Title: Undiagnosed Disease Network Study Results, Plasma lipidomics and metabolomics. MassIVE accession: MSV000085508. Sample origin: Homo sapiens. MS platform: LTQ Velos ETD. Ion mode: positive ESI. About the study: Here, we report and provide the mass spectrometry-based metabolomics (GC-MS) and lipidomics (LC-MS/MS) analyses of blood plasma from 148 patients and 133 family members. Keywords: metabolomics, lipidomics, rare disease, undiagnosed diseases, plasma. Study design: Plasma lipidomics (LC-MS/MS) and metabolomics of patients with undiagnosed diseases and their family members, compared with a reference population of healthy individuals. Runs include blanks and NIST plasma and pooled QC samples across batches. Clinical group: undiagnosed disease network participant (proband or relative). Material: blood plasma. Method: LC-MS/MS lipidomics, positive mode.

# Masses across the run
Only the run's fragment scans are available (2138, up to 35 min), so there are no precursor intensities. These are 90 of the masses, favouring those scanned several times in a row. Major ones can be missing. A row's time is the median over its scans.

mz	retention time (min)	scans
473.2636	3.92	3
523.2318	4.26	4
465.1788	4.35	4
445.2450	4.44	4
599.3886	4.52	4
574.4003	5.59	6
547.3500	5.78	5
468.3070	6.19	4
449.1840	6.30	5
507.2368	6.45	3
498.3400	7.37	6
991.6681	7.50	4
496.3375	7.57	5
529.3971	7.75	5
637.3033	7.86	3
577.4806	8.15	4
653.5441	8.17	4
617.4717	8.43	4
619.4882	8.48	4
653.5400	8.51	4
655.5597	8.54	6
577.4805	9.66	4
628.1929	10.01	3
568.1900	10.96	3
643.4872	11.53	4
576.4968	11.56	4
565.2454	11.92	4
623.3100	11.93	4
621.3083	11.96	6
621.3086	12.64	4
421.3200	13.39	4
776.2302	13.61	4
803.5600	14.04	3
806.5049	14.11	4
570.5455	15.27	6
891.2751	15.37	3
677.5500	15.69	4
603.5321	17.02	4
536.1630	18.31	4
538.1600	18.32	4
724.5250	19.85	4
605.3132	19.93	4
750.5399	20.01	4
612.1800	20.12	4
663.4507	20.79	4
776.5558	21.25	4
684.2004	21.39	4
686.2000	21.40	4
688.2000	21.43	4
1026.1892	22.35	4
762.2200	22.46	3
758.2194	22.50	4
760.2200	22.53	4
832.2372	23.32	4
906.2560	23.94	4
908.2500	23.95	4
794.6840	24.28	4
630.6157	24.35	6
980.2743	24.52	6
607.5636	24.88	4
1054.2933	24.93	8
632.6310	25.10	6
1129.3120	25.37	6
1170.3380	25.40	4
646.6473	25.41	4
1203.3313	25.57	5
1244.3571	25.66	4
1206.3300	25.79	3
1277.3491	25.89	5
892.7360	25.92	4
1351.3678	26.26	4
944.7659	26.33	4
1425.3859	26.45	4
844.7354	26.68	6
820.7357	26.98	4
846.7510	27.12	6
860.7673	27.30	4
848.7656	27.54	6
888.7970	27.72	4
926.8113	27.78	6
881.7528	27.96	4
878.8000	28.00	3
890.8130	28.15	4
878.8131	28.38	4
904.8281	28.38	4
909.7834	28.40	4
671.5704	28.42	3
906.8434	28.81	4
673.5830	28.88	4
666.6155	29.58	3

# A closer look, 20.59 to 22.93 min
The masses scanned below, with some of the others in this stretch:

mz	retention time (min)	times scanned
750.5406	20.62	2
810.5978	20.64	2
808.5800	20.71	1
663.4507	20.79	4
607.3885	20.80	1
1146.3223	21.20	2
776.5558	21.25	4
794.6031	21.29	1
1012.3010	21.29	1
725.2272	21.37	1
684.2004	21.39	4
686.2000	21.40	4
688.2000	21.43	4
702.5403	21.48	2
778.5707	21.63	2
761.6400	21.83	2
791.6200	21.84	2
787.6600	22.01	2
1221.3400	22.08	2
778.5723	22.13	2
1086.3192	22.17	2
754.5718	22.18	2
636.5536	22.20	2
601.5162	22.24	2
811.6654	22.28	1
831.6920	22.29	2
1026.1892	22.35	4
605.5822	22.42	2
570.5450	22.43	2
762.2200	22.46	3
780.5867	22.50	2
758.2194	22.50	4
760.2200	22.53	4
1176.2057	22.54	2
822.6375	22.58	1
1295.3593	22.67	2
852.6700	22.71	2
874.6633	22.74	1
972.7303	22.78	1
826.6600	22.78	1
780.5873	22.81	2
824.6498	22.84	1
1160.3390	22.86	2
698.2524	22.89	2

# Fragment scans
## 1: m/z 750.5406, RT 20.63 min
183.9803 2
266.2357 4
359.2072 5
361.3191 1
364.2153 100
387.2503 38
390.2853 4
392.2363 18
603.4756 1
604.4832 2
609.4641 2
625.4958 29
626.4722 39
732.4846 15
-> Best ion formula, uncertain: C43H77NO7P+. A better scan would help confirm this.
Assigned peaks: 625.4958 C37H70O5P+ (C6H7NO2 lost) | 364.2153 C21H33O3P+•

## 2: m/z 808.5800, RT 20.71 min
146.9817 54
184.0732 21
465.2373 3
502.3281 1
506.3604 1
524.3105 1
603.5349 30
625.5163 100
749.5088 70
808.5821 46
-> Best ion formula, uncertain: C44H84NNaO8P+. Likely class: Glycerophospholipids.
Assigned peaks: 808.5821 C44H84NNaO8P+ precursor | 749.5088 C41H75NaO8P+ (C3H9N lost) | 603.5349 C39H71O4+ | 146.9817 C2H5NaO4P+

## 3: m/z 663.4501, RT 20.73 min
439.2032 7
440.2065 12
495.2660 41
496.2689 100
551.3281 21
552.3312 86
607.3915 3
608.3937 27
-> Likely Tris(2,4-di-tert-butylphenyl)phosphate, CC(C)(C)c1ccc(OP(=O)(Oc2ccc(C(C)(C)C)cc2C(C)(C)C)Oc2ccc(C(C)(C)C)cc2C(C)(C)C)c(C(C)(C)C)c1 (C42H63O4P, [M+H]+).

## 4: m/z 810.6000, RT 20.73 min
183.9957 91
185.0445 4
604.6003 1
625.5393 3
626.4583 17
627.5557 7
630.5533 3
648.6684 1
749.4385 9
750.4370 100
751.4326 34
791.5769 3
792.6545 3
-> Composition C46H85NO8P+; not identified further. Much of the strong signal is not assigned to this ion.

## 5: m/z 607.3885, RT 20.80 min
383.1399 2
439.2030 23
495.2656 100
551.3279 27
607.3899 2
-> C38H56O4P+; most likely C38H55O4P as [M+H]+. No structure assigned. Likely class: Organic phosphoric acids and derivatives.
Assigned peaks: 607.3899 C38H56O4P+ precursor | 551.3279 C34H48O4P+ (C4H8 lost) | 495.2656 C30H40O4P+ (C8H16 lost) | 439.2030 C26H32O4P+ (C12H24 lost)
Ranked candidates for C38H55O4P [M+H]+: CC(C)(C)c1ccc(OP(=O)(Oc2ccc(C(C)(C)C)cc2C(C)(C)C)Oc2ccc(C(C)(C)C)cc2C(C)(C)C)cc1 (in silico), p=0.16 | (2-tert-butylphenyl) bis(2,4-ditert-butylphenyl) phosphate, CC(C)(C)c1ccc(OP(=O)(Oc2ccccc2C(C)(C)C)Oc2ccc(C(C)(C)C)cc2C(C)(C)C)c(C(C)(C)C)c1, p=0.04 | other, p=0.80

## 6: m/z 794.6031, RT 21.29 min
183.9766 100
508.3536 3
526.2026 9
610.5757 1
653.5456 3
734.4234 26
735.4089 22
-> Likely the lipid PC 38:3 (C46H86NO8P, [M+H-H2O]+).

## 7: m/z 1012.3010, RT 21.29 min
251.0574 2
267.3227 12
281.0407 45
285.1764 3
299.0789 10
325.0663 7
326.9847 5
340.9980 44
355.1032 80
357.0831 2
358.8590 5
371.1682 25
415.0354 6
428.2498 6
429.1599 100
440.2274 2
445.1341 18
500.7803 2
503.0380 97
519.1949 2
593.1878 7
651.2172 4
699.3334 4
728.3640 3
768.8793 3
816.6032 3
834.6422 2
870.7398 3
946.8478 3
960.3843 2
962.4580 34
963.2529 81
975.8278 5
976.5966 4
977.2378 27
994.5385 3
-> Likely siloxane background ion. A better scan would help confirm this.

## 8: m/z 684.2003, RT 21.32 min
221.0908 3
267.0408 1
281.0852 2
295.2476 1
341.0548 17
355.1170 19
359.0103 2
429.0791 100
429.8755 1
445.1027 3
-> Likely siloxane background ion. A better scan would help confirm this.

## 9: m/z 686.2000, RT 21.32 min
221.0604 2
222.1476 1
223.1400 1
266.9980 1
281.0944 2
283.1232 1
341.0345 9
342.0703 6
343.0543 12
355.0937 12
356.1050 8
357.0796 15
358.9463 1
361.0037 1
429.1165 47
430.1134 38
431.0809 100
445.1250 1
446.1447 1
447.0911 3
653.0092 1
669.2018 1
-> Likely siloxane background ion. A better scan would help confirm this.

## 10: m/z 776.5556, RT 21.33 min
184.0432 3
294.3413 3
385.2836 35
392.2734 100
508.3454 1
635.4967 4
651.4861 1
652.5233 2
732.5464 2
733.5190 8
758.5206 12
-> Best ion formula, uncertain: C45H79NO7P+.

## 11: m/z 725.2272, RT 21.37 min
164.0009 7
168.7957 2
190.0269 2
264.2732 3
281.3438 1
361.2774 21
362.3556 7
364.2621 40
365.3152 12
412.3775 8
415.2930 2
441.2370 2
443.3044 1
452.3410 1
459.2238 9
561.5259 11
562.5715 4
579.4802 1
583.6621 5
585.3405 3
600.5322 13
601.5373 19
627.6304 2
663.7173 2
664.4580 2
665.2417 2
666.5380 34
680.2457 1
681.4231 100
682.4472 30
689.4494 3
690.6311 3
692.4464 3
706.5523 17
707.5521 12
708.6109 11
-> Best ion formula, uncertain: C33H41O18+. A better scan would help confirm this. Much of the strong signal is not assigned to this ion.

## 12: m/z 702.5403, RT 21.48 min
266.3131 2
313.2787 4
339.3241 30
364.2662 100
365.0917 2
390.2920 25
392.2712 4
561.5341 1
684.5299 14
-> Best ion formula, uncertain: C39H77NO7P+. A better scan would help confirm this.

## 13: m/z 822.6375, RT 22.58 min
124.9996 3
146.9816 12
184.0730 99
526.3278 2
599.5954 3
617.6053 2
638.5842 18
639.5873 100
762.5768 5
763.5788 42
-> A weak lead: PC O-40:5, C48H88NO7P, [M+H]+.
Assigned peaks: 762.5768 C45H81NO6P+ (C3H8O lost) | 639.5873 C47H75+ | 638.5842 C43H76NO2+ (C5H13O5P lost) | 184.0730 C5H15NO4P+

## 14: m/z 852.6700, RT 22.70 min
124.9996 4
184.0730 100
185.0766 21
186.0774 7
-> A weak lead: PC O-42:5, C50H92NO7P, [M+H]+. The selected precursor is its M+2 isotope peak.

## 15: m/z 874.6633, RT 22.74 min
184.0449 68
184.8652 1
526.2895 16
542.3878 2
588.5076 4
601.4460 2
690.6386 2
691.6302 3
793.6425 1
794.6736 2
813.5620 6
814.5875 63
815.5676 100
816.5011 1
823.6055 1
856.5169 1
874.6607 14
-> Composition C52H93NO7P+; not identified further. A better scan would help confirm this.

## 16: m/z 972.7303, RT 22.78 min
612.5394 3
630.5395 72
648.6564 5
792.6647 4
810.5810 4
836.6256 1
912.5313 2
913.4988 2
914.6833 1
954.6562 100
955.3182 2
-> Composition C54H102NO13+; not identified further. A better scan would help confirm this. Much of the strong signal is not assigned to this ion.

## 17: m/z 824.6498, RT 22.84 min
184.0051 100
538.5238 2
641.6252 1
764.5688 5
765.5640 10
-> Best ion formula, uncertain: C48H91NO7P+. A better scan would help confirm this. Much of the strong signal is not assigned to this ion.

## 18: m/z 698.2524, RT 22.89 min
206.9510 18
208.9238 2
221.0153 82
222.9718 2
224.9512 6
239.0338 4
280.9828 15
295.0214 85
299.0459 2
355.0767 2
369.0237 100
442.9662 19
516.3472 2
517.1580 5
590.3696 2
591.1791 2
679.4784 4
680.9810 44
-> Likely siloxane background ion. A better scan would help confirm this.

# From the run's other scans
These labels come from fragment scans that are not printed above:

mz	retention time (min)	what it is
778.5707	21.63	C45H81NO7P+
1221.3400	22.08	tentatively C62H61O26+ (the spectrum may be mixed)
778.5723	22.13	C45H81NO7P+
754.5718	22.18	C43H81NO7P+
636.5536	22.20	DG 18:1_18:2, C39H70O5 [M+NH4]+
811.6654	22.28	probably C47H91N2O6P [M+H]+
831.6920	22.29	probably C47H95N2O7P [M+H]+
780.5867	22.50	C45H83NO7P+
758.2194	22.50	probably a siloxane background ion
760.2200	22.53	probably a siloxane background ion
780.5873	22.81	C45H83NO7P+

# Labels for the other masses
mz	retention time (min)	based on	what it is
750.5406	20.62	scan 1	tentatively C43H77NO7P+
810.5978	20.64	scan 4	probably C46H85NO8P+ (the spectrum may be mixed)
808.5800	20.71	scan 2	tentatively C44H84NNaO8P+
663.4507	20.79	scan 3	likely Tris(2,4-di-tert-butylphenyl)phosphate, C42H63O4P [M+H]+, usually a lab contaminant
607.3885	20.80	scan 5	probably C38H55O4P [M+H]+
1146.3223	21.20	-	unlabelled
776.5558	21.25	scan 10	tentatively C45H79NO7P+
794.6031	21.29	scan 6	likely PC 38:3, C46H86NO8P [M+H-H2O]+
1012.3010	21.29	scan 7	probably a siloxane background ion
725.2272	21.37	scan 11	tentatively C33H41O18+ (the spectrum may be mixed)
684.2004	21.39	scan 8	probably a siloxane background ion
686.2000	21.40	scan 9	probably a siloxane background ion
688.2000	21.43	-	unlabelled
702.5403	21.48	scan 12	tentatively C39H77NO7P+
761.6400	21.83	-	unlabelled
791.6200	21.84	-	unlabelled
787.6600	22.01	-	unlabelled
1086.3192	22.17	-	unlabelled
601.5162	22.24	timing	probably [M+H-H2O]+ of the molecule that gives 636.5536 (DG 18:1_18:2)
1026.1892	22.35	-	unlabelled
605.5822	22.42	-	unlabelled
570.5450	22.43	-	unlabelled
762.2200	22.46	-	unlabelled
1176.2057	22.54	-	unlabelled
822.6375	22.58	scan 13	tentatively PC O-40:5, C48H88NO7P [M+H]+
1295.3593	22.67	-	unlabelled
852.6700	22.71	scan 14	perhaps an isotope peak of C50H93NO7P+
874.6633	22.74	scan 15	probably C52H93NO7P+
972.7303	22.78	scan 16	probably C54H102NO13+ (the spectrum may be mixed)
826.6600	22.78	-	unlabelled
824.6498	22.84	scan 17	tentatively C48H91NO7P+ (the spectrum may be mixed)
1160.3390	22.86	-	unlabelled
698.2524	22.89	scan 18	probably a siloxane background ion

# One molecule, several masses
- At 22.20 min, 2 masses probably come from one molecule, DG 18:1_18:2 (C39H70O5): 636.5536 [M+NH4]+ and 601.5162 [M+H-H2O]+.